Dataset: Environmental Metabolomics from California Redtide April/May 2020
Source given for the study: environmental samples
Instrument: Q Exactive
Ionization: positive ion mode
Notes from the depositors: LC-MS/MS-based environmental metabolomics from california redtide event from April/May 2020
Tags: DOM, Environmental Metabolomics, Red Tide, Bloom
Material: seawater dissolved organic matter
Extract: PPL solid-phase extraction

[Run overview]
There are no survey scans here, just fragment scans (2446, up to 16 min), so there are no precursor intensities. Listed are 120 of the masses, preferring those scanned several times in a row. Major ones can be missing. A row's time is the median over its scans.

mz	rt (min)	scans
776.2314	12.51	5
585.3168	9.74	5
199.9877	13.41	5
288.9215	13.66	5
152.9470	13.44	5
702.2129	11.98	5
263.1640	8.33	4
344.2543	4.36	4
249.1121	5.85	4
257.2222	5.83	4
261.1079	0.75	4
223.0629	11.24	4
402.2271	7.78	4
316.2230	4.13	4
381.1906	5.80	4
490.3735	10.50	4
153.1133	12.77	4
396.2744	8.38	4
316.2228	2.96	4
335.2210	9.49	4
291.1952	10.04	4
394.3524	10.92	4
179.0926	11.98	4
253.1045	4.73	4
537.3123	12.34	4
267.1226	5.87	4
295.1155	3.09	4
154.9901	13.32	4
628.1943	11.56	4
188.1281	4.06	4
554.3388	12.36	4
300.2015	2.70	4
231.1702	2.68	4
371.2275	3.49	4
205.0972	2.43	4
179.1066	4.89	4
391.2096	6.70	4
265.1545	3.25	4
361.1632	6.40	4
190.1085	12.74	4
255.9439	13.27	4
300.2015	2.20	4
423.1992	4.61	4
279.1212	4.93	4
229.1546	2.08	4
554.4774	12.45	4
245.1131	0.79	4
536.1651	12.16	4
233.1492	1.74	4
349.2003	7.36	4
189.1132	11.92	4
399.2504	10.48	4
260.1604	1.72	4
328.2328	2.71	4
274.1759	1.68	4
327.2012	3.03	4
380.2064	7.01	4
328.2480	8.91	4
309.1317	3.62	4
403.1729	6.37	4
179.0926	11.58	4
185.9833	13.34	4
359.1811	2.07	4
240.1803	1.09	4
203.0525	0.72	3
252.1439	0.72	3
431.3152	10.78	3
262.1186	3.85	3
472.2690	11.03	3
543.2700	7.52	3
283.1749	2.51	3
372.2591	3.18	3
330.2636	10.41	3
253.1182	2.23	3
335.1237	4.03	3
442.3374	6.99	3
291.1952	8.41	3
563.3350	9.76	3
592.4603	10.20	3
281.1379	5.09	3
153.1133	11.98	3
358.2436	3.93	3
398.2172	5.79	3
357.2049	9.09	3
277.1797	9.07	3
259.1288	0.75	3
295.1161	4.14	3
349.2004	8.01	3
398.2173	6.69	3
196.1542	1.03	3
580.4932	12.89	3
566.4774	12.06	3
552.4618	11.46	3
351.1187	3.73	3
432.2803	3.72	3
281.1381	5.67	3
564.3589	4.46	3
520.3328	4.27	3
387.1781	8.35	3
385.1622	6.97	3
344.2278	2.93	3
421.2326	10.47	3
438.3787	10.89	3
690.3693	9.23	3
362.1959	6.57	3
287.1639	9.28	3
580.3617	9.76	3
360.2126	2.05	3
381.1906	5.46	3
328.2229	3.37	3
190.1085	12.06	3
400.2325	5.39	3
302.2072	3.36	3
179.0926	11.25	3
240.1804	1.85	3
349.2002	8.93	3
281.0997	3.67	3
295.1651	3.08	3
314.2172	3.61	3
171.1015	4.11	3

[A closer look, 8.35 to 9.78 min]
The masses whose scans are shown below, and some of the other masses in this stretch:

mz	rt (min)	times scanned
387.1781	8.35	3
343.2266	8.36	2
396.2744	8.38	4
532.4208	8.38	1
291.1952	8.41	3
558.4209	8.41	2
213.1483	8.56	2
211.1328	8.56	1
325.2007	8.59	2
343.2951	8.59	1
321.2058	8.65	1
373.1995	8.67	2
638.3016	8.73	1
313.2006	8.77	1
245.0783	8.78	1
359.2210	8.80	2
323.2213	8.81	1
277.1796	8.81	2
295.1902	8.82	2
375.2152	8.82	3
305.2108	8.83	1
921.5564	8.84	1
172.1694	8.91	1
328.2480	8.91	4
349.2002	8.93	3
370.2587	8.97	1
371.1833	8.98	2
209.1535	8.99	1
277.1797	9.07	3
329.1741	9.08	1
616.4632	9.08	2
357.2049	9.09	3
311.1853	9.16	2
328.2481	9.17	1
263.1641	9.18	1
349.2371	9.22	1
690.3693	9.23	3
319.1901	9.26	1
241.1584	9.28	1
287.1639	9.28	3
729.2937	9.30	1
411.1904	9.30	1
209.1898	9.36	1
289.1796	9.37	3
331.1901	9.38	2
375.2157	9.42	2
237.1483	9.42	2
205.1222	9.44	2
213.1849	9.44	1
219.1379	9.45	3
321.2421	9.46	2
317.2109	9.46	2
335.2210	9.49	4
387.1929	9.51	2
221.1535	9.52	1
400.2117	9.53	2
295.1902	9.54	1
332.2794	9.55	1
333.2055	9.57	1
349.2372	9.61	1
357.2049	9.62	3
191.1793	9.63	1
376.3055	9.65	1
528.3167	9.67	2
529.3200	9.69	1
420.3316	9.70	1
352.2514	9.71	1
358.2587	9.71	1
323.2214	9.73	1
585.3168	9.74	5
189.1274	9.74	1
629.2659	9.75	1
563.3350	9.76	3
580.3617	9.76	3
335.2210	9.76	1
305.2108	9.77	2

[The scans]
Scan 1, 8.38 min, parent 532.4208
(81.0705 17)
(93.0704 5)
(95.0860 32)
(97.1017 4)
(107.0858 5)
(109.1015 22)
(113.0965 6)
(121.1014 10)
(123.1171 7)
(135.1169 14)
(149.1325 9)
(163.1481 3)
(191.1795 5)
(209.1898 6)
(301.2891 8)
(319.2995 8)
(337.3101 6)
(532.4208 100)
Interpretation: Best ion formula, uncertain: C29H58NO7+.
Fragment ions: 81.0705: C6H9+; 93.0704: C7H9+; 95.0860: C7H11+; 97.1017: C7H13+; 107.0858: C8H11+; 109.1015: C8H13+; 113.0965: C7H13O+; 123.1171: C9H15+; 135.1169: C10H15+; 149.1325: C11H17+; 163.1481: C12H19+; 191.1795: C14H23+; 209.1898: C14H25O+; 337.3101: C22H41O2+; 532.4208: C29H58NO7+ (precursor)

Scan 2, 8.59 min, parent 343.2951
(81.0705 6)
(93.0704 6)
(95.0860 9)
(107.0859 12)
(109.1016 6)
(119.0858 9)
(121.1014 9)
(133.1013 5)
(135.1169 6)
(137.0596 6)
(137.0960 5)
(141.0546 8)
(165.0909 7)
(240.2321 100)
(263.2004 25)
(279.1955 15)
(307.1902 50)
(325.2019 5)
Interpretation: Best ion formula, uncertain: C19H39N2O3+.
Fragment ions: 81.0705: C6H9+; 93.0704: C7H9+; 95.0860: C7H11+; 107.0859: C8H11+; 109.1016: C8H13+; 119.0858: C9H11+; 135.1169: C10H15+; 137.0596: C8H9O2+; 137.0960: C9H13O+; 141.0546: C7H9O3+; 165.0909: C10H13O2+; 240.2321: C15H30NO+

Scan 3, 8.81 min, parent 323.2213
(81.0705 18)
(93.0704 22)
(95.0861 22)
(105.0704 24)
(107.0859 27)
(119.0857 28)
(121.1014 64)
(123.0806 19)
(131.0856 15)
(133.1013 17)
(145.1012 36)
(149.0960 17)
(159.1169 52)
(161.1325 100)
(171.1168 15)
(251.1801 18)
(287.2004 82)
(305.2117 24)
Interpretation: Ion formula C19H31O4+; adduct and structure open.
Fragment ions: 81.0705: C6H9+; 93.0704: C7H9+; 95.0861: C7H11+; 105.0704: C8H9+; 107.0859: C8H11+; 119.0857: C9H11+; 131.0856: C10H11+; 149.0960: C10H13O+; 159.1169: C12H15+; 161.1325: C12H17+; 171.1168: C13H15+; 251.1801: C19H23+; 287.2004: C19H27O2+ (loss of 2 H2O); 305.2117: C19H29O3+ (loss of H2O)

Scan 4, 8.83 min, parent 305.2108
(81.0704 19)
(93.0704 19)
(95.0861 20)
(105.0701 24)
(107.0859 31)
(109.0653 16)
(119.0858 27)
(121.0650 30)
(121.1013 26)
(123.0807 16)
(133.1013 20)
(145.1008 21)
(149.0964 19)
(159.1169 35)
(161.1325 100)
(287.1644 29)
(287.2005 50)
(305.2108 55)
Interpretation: Ion formula C19H29O3+; adduct and structure open.
Fragment ions: 81.0704: C6H9+; 93.0704: C7H9+; 95.0861: C7H11+; 105.0701: C8H9+; 107.0859: C8H11+; 109.0653: C7H9O+; 119.0858: C9H11+; 121.0650: C8H9O+; 149.0964: C10H13O+; 159.1169: C12H15+; 161.1325: C12H17+; 287.2005: C19H27O2+ (loss of H2O); 305.2108: C19H29O3+ (precursor)

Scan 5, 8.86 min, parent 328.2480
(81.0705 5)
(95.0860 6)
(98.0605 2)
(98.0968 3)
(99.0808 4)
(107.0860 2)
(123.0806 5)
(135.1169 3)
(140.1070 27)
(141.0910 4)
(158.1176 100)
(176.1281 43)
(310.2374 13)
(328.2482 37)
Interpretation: Level 3: C18H33NO4 | [M+H]+ | C1CCCCCCC(C)OC(=O)CC(O)C(CC(C)C)NC1=O or isomer.
Fragment ions: 107.0860: C8H11+; 135.1169: C10H15+; 140.1070: C8H14NO+; 158.1176: C8H16NO2+; 176.1281: C8H18NO3+; 310.2374: C18H32NO3+ (loss of H2O); 328.2482: C18H34NO4+ (precursor)

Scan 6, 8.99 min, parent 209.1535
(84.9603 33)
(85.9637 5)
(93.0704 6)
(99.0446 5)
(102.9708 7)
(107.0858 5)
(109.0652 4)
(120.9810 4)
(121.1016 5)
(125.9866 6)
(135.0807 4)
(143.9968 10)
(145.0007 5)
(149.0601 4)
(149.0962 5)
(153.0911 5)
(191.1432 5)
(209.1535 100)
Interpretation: Likely formula C13H20O2 ([M+H]+, ion C13H21O2+).

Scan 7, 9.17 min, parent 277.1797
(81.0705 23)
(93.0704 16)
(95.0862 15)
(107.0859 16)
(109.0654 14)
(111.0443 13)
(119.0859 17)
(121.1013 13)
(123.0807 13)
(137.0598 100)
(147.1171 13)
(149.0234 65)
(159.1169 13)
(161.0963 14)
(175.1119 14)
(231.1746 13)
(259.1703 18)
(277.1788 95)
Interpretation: Ion formula C17H25O3+; adduct and structure open.
Fragment ions: 81.0705: C6H9+; 93.0704: C7H9+; 95.0862: C7H11+; 107.0859: C8H11+; 109.0654: C7H9O+; 111.0443: C6H7O2+; 119.0859: C9H11+; 137.0598: C8H9O2+; 147.1171: C11H15+; 149.0234: C8H5O3+; 159.1169: C12H15+; 161.0963: C11H13O+; 175.1119: C12H15O+; 231.1746: C16H23O+ (loss of CH2O2); 259.1703: C17H23O2+ (loss of H2O); 277.1788: C17H25O3+ (precursor)

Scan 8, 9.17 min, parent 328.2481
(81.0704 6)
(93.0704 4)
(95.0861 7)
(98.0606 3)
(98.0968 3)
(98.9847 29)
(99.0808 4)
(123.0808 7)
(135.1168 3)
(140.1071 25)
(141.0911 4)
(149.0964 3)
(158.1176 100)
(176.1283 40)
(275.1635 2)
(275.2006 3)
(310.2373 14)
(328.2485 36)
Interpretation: [M+H]+ of C18H33NO4; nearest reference CC(C)CC1NC(=O)CCCCCCCC(C)OC(=O)CC1O, or a close isomer.
Fragment ions: 135.1168: C10H15+; 140.1071: C8H14NO+; 158.1176: C8H16NO2+; 176.1283: C8H18NO3+; 310.2373: C18H32NO3+ (loss of H2O); 328.2485: C18H34NO4+ (precursor)

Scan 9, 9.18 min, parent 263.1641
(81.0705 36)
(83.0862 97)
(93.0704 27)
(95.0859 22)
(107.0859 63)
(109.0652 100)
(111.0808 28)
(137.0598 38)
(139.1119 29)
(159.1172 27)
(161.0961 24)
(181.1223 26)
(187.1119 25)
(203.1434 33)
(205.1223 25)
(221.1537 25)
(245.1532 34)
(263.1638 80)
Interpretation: Ion formula C16H23O3+; adduct and structure open.
Fragment ions: 81.0705: C6H9+; 83.0862: C6H11+; 93.0704: C7H9+; 95.0859: C7H11+; 107.0859: C8H11+; 109.0652: C7H9O+; 111.0808: C7H11O+; 137.0598: C8H9O2+; 139.1119: C9H15O+; 159.1172: C12H15+; 161.0961: C11H13O+; 181.1223: C11H17O2+ (loss of C5H6O); 187.1119: C13H15O+ (loss of C3H8O2); 203.1434: C14H19O+ (loss of C2H4O2); 205.1223: C13H17O2+ (loss of C3H6O); 221.1537: C14H21O2+ (loss of C2H2O); 245.1532: C16H21O2+ (loss of H2O); 263.1638: C16H23O3+ (precursor)

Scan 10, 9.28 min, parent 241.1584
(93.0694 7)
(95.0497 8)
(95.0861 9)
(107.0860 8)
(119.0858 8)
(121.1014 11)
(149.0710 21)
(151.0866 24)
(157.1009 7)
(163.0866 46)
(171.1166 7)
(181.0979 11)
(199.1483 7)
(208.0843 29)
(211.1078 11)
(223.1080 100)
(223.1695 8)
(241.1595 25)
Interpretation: Best ion formula, uncertain: C17H21O+. Possibly formed in the source. Some main peaks are unassigned, so the spectrum may be mixed.

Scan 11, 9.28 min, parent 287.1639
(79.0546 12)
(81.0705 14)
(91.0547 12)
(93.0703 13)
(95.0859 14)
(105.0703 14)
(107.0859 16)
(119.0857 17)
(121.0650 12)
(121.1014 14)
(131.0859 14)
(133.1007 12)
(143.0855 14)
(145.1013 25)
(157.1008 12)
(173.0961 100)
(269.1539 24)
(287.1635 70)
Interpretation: Ion formula C18H23O3+; adduct and structure open.
Fragment ions: 79.0546: C6H7+; 81.0705: C6H9+; 91.0547: C7H7+; 93.0703: C7H9+; 95.0859: C7H11+; 105.0703: C8H9+; 107.0859: C8H11+; 119.0857: C9H11+; 121.0650: C8H9O+; 131.0859: C10H11+; 143.0855: C11H11+; 157.1008: C12H13+; 173.0961: C12H13O+; 269.1539: C18H21O2+ (loss of H2O); 287.1635: C18H23O3+ (precursor)

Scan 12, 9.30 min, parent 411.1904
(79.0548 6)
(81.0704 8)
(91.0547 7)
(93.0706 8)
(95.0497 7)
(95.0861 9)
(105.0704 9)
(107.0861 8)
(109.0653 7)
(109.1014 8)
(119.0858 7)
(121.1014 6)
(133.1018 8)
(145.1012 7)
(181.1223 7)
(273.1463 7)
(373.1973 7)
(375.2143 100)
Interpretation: Likely formula C20H33ClO5 ([M+Na]+, ion C20H33ClNaO5+).
Fragment ions: 79.0548: C6H7+; 81.0704: C6H9+; 91.0547: C7H7+; 93.0706: C7H9+; 95.0497: C6H7O+; 95.0861: C7H11+; 105.0704: C8H9+; 107.0861: C8H11+; 109.0653: C7H9O+; 109.1014: C8H13+; 119.0858: C9H11+; 181.1223: C11H17O2+; 273.1463: C15H22NaO3+; 375.2143: C20H32NaO5+ (loss of HCl)

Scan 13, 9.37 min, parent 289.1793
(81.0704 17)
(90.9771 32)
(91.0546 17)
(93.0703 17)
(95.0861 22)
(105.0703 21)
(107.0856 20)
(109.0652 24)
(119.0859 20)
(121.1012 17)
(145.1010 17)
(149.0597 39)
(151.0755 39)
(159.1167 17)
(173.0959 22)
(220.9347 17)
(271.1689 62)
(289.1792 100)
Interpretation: Ion formula C18H25O3+; adduct and structure open.
Fragment ions: 81.0704: C6H9+; 91.0546: C7H7+; 93.0703: C7H9+; 95.0861: C7H11+; 105.0703: C8H9+; 107.0856: C8H11+; 109.0652: C7H9O+; 119.0859: C9H11+; 149.0597: C9H9O2+; 151.0755: C9H11O2+; 159.1167: C12H15+; 173.0959: C12H13O+; 271.1689: C18H23O2+ (loss of H2O); 289.1792: C18H25O3+ (precursor)

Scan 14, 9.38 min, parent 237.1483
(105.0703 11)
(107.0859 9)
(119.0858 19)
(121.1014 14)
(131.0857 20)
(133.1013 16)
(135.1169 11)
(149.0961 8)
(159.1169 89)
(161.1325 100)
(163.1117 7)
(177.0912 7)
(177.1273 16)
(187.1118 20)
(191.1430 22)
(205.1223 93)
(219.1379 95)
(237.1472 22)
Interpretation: Likely formula C14H20O3 ([M+H]+, ion C14H21O3+).
Fragment ions: 105.0703: C8H9+; 107.0859: C8H11+; 119.0858: C9H11+; 131.0857: C10H11+; 135.1169: C10H15+; 149.0961: C10H13O+ (loss of C4H8O2); 159.1169: C12H15+ (loss of C2H6O3); 161.1325: C12H17+ (loss of C2H4O3); 163.1117: C11H15O+ (loss of C3H6O2); 177.0912: C11H13O2+ (loss of C3H8O); 177.1273: C12H17O+ (loss of C2H4O2); 187.1118: C13H15O+; 191.1430: C13H19O+ (loss of CH2O2); 205.1223: C13H17O2+ (loss of CH4O); 219.1379: C14H19O2+ (loss of H2O); 237.1472: C14H21O3+ (precursor)

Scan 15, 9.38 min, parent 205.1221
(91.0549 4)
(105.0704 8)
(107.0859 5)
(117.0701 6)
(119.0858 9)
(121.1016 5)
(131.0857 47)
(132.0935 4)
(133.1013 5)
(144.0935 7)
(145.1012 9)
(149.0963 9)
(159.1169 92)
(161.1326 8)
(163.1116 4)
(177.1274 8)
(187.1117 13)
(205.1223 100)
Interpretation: Ion formula C13H17O2+; adduct and structure open.
Fragment ions: 91.0549: C7H7+; 105.0704: C8H9+; 107.0859: C8H11+ (loss of C5H6O2); 117.0701: C9H9+ (loss of C4H8O2); 119.0858: C9H11+ (loss of C4H6O2); 131.0857: C10H11+ (loss of C3H6O2); 149.0963: C10H13O+ (loss of C3H4O); 159.1169: C12H15+ (loss of CH2O2); 161.1326: C12H17+ (loss of CO2); 163.1116: C11H15O+ (loss of C2H2O); 177.1274: C12H17O+ (loss of CO); 187.1117: C13H15O+ (loss of H2O); 205.1223: C13H17O2+ (precursor)

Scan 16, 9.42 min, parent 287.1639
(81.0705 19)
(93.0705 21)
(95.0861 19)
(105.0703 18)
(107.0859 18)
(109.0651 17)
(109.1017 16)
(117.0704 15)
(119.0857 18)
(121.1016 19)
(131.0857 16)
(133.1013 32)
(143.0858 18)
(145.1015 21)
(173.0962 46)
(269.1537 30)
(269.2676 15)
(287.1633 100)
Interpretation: Ion formula C18H23O3+; adduct and structure open.
Fragment ions: 81.0705: C6H9+; 93.0705: C7H9+; 95.0861: C7H11+; 105.0703: C8H9+; 107.0859: C8H11+; 109.0651: C7H9O+; 109.1017: C8H13+; 117.0704: C9H9+; 119.0857: C9H11+; 131.0857: C10H11+; 143.0858: C11H11+; 173.0962: C12H13O+; 269.1537: C18H21O2+ (loss of H2O); 287.1633: C18H23O3+ (precursor)

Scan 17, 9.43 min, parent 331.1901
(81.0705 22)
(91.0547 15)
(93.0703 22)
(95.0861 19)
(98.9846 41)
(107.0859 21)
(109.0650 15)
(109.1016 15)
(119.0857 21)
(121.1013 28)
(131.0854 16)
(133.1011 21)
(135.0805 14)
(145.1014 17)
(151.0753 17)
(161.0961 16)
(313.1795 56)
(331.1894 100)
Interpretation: Ion formula C20H27O4+; adduct and structure open.
Fragment ions: 81.0705: C6H9+; 91.0547: C7H7+; 93.0703: C7H9+; 95.0861: C7H11+; 107.0859: C8H11+; 109.0650: C7H9O+; 109.1016: C8H13+; 119.0857: C9H11+; 131.0854: C10H11+; 151.0753: C9H11O2+; 161.0961: C11H13O+; 313.1795: C20H25O3+ (loss of H2O); 331.1894: C20H27O4+ (precursor)

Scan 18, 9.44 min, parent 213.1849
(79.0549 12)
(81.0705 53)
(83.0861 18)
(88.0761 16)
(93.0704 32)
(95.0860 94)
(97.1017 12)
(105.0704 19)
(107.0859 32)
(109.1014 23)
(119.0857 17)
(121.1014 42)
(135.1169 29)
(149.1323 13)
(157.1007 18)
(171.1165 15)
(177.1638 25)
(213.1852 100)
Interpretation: Likely formula C13H24O2 ([M+H]+, ion C13H25O2+).
Fragment ions: 79.0549: C6H7+; 81.0705: C6H9+; 83.0861: C6H11+; 93.0704: C7H9+; 95.0860: C7H11+; 97.1017: C7H13+; 105.0704: C8H9+; 107.0859: C8H11+; 109.1014: C8H13+; 135.1169: C10H15+; 149.1323: C11H17+; 177.1638: C13H21+ (loss of 2 H2O); 213.1852: C13H25O2+ (precursor)

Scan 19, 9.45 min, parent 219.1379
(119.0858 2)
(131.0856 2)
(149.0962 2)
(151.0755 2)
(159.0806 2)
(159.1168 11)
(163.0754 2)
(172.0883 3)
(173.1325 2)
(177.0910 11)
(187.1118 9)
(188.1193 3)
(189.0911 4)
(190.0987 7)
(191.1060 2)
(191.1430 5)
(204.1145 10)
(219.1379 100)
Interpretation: Ion formula C14H19O2+; adduct and structure open.
Fragment ions: 119.0858: C9H11+; 131.0856: C10H11+ (loss of C4H8O2); 149.0962: C10H13O+ (loss of C4H6O); 151.0755: C9H11O2+ (loss of C5H8); 159.0806: C11H11O+ (loss of C3H8O); 159.1168: C12H15+ (loss of C2H4O2); 163.0754: C10H11O2+ (loss of C4H8); 172.0883: C12H12O+•; 173.1325: C13H17+ (loss of CH2O2); 177.0910: C11H13O2+ (loss of C3H6); 187.1118: C13H15O+ (loss of CH4O); 188.1193: C13H16O+•; 189.0911: C12H13O2+ (loss of C2H6); 190.0987: C12H14O2+•; 191.1060: C12H15O2+ (loss of C2H4); 191.1430: C13H19O+ (loss of CO); 204.1145: C13H16O2+•; 219.1379: C14H19O2+ (precursor)

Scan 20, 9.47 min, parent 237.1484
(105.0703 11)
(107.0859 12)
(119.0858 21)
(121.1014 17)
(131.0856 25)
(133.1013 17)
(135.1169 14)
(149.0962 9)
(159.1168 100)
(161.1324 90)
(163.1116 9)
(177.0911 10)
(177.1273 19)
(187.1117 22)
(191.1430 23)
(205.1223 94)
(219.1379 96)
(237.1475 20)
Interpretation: Likely formula C14H20O3 ([M+H]+, ion C14H21O3+).
Fragment ions: 105.0703: C8H9+; 107.0859: C8H11+; 119.0858: C9H11+; 131.0856: C10H11+; 135.1169: C10H15+; 149.0962: C10H13O+ (loss of C4H8O2); 159.1168: C12H15+ (loss of C2H6O3); 161.1324: C12H17+ (loss of C2H4O3); 163.1116: C11H15O+ (loss of C3H6O2); 177.0911: C11H13O2+ (loss of C3H8O); 177.1273: C12H17O+ (loss of C2H4O2); 187.1117: C13H15O+; 191.1430: C13H19O+ (loss of CH2O2); 205.1223: C13H17O2+ (loss of CH4O); 219.1379: C14H19O2+ (loss of H2O); 237.1475: C14H21O3+ (precursor)

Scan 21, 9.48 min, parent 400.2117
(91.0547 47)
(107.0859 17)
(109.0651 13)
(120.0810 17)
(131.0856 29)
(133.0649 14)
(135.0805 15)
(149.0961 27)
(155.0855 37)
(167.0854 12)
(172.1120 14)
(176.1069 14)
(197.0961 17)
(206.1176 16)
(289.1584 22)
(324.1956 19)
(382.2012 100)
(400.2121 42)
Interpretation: Ion formula C23H30NO5+; adduct and structure open.
Fragment ions: 91.0547: C7H7+; 107.0859: C8H11+; 109.0651: C7H9O+; 120.0810: C8H10N+; 131.0856: C10H11+; 133.0649: C9H9O+; 149.0961: C10H13O+; 155.0855: C12H11+; 167.0854: C13H11+; 172.1120: C12H14N+; 176.1069: C11H14NO+; 197.0961: C14H13O+; 206.1176: C12H16NO2+; 289.1584: C21H21O+; 324.1956: C21H26NO2+ (loss of C2H4O3); 382.2012: C23H28NO4+ (loss of H2O); 400.2121: C23H30NO5+ (precursor)

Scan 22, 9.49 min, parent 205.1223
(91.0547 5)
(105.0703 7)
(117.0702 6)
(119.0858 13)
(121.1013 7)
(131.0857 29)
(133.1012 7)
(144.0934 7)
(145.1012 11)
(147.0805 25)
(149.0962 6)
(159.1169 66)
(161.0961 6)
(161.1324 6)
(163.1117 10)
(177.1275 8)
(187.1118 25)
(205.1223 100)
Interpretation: Ion formula C13H17O2+; adduct and structure open.
Fragment ions: 91.0547: C7H7+; 105.0703: C8H9+; 117.0702: C9H9+ (loss of C4H8O2); 119.0858: C9H11+ (loss of C4H6O2); 131.0857: C10H11+ (loss of C3H6O2); 144.0934: C11H12+•; 147.0805: C10H11O+ (loss of C3H6O); 149.0962: C10H13O+ (loss of C3H4O); 159.1169: C12H15+ (loss of CH2O2); 161.0961: C11H13O+ (loss of C2H4O); 161.1324: C12H17+ (loss of CO2); 163.1117: C11H15O+ (loss of C2H2O); 177.1275: C12H17O+ (loss of CO); 187.1118: C13H15O+ (loss of H2O); 205.1223: C13H17O2+ (precursor)

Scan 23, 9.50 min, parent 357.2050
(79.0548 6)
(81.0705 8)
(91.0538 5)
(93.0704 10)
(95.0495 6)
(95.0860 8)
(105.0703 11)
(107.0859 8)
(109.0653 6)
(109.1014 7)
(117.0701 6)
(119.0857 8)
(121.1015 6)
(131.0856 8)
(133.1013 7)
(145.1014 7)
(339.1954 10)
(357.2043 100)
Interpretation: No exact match. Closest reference: Tibolone, C#CC1(O)CCC2C3C(C)CC4=C(CCC(=O)C4)C3CCC21C ([M+H]+ 313.2162), shifted by +43.9898 (+CO2). (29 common, 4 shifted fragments) Formula C22H28O4, [M+H]+. Likely change: a carboxyl group added. The formula is firmer than the structure.
Fragment ions: 79.0548: C6H7+; 81.0705: C6H9+; 91.0538: C7H7+; 93.0704: C7H9+; 95.0495: C6H7O+; 95.0860: C7H11+; 105.0703: C8H9+; 107.0859: C8H11+; 109.0653: C7H9O+; 117.0701: C9H9+; 119.0857: C9H11+; 131.0856: C10H11+; 339.1954: C22H27O3+ (loss of H2O); 357.2043: C22H29O4+ (precursor)

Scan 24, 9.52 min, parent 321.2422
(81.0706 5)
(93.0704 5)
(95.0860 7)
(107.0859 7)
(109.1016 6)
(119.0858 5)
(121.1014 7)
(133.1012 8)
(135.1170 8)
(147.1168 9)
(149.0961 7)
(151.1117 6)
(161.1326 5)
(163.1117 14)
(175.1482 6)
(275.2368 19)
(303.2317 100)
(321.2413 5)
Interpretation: Likely formula C20H32O3 ([M+H]+, ion C20H33O3+).
Candidates for C20H32O3 [M+H]+, with the chance of each: 12,15-Epoxy-13,14-dimethyloctadeca-12,14,16-trienoic acid, CC=Cc1oc(CCCCCCCCCCC(=O)O)c(C)c1C 42%; 6-Oxocativic acid, CC1=CC(=O)C2C(C)(C)CCCC2(C)C1CCC(C)CC(=O)O 6%; none of these 52%
Fragment ions: 81.0706: C6H9+; 93.0704: C7H9+; 95.0860: C7H11+; 107.0859: C8H11+; 109.1016: C8H13+; 119.0858: C9H11+; 135.1170: C10H15+; 147.1168: C11H15+; 149.0961: C10H13O+; 151.1117: C10H15O+; 161.1326: C12H17+; 163.1117: C11H15O+; 175.1482: C13H19+; 275.2368: C19H31O+ (loss of CH2O2); 303.2317: C20H31O2+ (loss of H2O); 321.2413: C20H33O3+ (precursor)

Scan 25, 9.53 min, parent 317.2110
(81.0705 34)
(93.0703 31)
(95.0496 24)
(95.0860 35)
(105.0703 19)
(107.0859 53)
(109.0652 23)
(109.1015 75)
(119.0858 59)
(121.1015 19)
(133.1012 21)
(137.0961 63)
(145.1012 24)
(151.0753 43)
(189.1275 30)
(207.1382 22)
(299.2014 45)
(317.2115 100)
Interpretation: Ion formula C20H29O3+; adduct and structure open.
Fragment ions: 81.0705: C6H9+; 93.0703: C7H9+; 95.0496: C6H7O+; 95.0860: C7H11+; 105.0703: C8H9+; 107.0859: C8H11+; 109.0652: C7H9O+; 109.1015: C8H13+; 119.0858: C9H11+; 137.0961: C9H13O+; 151.0753: C9H11O2+; 189.1275: C13H17O+; 207.1382: C13H19O2+; 299.2014: C20H27O2+ (loss of H2O); 317.2115: C20H29O3+ (precursor)

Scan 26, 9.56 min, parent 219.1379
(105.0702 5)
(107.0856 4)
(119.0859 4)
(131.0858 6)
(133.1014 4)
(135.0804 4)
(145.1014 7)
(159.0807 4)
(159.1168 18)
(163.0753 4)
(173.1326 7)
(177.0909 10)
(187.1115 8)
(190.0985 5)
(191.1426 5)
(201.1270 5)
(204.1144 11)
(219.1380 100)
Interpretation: Ion formula C14H19O2+; adduct and structure open.
Fragment ions: 105.0702: C8H9+; 107.0856: C8H11+; 119.0859: C9H11+; 131.0858: C10H11+ (loss of C4H8O2); 159.0807: C11H11O+ (loss of C3H8O); 159.1168: C12H15+ (loss of C2H4O2); 163.0753: C10H11O2+ (loss of C4H8); 173.1326: C13H17+ (loss of CH2O2); 177.0909: C11H13O2+ (loss of C3H6); 187.1115: C13H15O+ (loss of CH4O); 190.0985: C12H14O2+•; 191.1426: C13H19O+ (loss of CO); 201.1270: C14H17O+ (loss of H2O); 204.1144: C13H16O2+•; 219.1380: C14H19O2+ (precursor)

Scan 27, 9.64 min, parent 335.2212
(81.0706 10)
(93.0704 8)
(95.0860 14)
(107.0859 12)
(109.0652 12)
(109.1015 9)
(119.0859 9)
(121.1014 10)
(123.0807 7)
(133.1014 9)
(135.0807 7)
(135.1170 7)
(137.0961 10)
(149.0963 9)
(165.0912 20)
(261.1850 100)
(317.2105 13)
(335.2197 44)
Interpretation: Ion formula C20H31O4+; adduct and structure open.
Fragment ions: 81.0706: C6H9+; 93.0704: C7H9+; 95.0860: C7H11+; 107.0859: C8H11+; 109.0652: C7H9O+; 109.1015: C8H13+; 119.0859: C9H11+; 135.1170: C10H15+; 137.0961: C9H13O+; 149.0963: C10H13O+; 165.0912: C10H13O2+; 261.1850: C17H25O2+ (loss of C3H6O2); 335.2197: C20H31O4+ (precursor)

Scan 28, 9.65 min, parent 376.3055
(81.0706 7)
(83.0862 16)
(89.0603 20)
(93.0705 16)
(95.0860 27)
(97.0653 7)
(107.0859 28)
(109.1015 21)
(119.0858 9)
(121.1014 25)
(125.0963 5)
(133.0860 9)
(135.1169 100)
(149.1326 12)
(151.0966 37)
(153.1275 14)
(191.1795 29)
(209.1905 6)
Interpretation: Likely formula C20H38O5 ([M+NH4]+, ion C20H42NO5+).
Fragment ions: 81.0706: C6H9+; 83.0862: C6H11+; 93.0705: C7H9+; 95.0860: C7H11+; 97.0653: C6H9O+; 107.0859: C8H11+; 109.1015: C8H13+; 119.0858: C9H11+; 125.0963: C8H13O+; 135.1169: C10H15+; 149.1326: C11H17+; 151.0966: C6H15O4+; 153.1275: C10H17O+; 191.1795: C14H23+

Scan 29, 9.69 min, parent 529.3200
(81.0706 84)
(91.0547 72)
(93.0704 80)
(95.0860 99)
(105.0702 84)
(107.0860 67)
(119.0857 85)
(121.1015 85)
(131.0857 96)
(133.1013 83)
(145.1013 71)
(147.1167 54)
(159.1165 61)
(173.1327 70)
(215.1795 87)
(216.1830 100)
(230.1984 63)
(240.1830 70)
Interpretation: Small ions: 173.1327 C13H17+, 147.1167 C11H15+, 131.0857 C10H11+, 119.0857 C9H11+, 107.0860 C8H11+, 105.0702 C8H9+, 95.0860 C7H11+, 93.0704 C7H9+, 91.0547 C7H7+. Possible markers: 91.0547 (benzyl or tropylium). Formula: undetermined. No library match.

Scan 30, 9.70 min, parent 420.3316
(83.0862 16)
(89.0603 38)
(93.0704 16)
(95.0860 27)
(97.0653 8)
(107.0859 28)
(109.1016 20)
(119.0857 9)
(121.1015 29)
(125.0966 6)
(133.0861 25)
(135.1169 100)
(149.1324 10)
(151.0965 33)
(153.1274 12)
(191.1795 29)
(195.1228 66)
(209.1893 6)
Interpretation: Likely formula C22H42O6 ([M+NH4]+, ion C22H46NO6+).
Fragment ions: 83.0862: C6H11+; 93.0704: C7H9+; 95.0860: C7H11+; 97.0653: C6H9O+; 107.0859: C8H11+; 109.1016: C8H13+; 119.0857: C9H11+; 125.0966: C8H13O+; 135.1169: C10H15+; 149.1324: C11H17+; 151.0965: C6H15O4+; 153.1274: C10H17O+; 191.1795: C14H23+; 195.1228: C8H19O5+

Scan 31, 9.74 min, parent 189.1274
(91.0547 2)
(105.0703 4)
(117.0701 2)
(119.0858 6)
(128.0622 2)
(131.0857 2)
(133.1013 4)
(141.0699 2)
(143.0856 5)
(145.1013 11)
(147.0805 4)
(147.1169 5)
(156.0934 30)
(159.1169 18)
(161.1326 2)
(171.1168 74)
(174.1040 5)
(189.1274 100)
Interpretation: Ion formula C13H17O+; adduct and structure open.
Fragment ions: 105.0703: C8H9+ (loss of C5H8O); 119.0858: C9H11+ (loss of C4H6O); 143.0856: C11H11+ (loss of C2H6O); 147.0805: C10H11O+ (loss of C3H6); 147.1169: C11H15+ (loss of C2H2O); 156.0934: C12H12+•; 159.1169: C12H15+ (loss of CH2O); 171.1168: C13H15+ (loss of H2O); 189.1274: C13H17O+ (precursor)

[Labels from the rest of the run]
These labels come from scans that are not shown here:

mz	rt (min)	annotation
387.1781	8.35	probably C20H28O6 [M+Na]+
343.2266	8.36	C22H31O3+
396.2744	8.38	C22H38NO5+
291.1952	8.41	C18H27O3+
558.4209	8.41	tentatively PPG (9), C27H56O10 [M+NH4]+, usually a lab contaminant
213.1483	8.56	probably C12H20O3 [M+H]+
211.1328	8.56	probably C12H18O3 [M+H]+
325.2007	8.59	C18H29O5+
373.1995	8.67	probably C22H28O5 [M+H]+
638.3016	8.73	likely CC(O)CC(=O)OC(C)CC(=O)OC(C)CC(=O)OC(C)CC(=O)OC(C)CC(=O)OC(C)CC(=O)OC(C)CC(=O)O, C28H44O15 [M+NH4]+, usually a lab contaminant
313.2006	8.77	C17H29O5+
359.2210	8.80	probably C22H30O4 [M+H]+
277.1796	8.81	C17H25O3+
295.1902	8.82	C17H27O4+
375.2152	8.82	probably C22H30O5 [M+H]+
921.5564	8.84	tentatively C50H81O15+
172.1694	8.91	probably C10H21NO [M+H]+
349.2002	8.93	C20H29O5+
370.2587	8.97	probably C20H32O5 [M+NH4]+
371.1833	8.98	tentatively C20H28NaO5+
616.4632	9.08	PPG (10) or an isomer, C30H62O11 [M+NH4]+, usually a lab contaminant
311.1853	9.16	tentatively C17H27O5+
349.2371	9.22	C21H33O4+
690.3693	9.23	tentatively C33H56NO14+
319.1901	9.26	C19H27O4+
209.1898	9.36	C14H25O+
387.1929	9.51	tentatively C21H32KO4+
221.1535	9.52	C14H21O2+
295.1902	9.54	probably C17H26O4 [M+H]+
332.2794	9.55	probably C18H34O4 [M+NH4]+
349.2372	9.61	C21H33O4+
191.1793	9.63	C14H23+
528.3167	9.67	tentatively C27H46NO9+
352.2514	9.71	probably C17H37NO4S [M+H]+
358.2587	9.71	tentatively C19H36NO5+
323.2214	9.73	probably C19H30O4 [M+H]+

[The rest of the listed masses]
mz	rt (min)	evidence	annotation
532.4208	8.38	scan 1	tentatively C29H58NO7+
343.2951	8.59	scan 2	tentatively C19H39N2O3+
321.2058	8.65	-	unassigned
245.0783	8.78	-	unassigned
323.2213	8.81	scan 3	C19H31O4+
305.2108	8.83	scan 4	C19H29O3+
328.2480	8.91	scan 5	tentatively CC(C)CC1NC(=O)CCCCCCCC(C)OC(=O)CC1O or an isomer, C18H33NO4 [M+H]+
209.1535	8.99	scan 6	probably C13H20O2 [M+H]+
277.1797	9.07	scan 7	C17H25O3+
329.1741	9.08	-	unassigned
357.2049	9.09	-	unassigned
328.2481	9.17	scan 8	tentatively CC(C)CC1NC(=O)CCCCCCCC(C)OC(=O)CC1O or an isomer, C18H33NO4 [M+H]+
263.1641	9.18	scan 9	C16H23O3+
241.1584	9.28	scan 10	tentatively C17H21O+ (the spectrum may be mixed)
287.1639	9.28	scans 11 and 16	C18H23O3+
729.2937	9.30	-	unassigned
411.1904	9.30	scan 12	probably C20H33ClO5 [M+Na]+
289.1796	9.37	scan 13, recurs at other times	C18H25O3+ (perhaps background, or a peak's tail)
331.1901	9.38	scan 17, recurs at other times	C20H27O4+ (perhaps background, or a peak's tail)
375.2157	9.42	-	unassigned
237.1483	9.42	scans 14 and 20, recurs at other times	probably C14H20O3 [M+H]+ (perhaps background, or a peak's tail)
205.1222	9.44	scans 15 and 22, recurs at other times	C13H17O2+ (perhaps background, or a peak's tail)
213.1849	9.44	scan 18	probably C13H24O2 [M+H]+
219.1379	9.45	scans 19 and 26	C14H19O2+
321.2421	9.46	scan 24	probably C20H32O3 [M+H]+
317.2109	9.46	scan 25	C20H29O3+
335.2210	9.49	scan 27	C20H31O4+
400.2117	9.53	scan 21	C23H30NO5+
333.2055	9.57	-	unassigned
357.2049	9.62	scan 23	probably C22H28O4 [M+H]+
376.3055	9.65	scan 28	probably C20H38O5 [M+NH4]+
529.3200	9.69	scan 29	unassigned
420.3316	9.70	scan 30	probably C22H42O6 [M+NH4]+
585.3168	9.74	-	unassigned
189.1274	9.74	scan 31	C13H17O+
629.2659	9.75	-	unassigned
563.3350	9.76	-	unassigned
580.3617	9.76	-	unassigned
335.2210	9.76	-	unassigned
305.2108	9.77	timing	probably [M+H-H2O]+ of the molecule that gives 323.2214 (C19H30O4)

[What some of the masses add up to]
- At 9.73 min, 2 masses probably come from one molecule, C19H30O4: 323.2214 [M+H]+ and 305.2108 [M+H-H2O]+.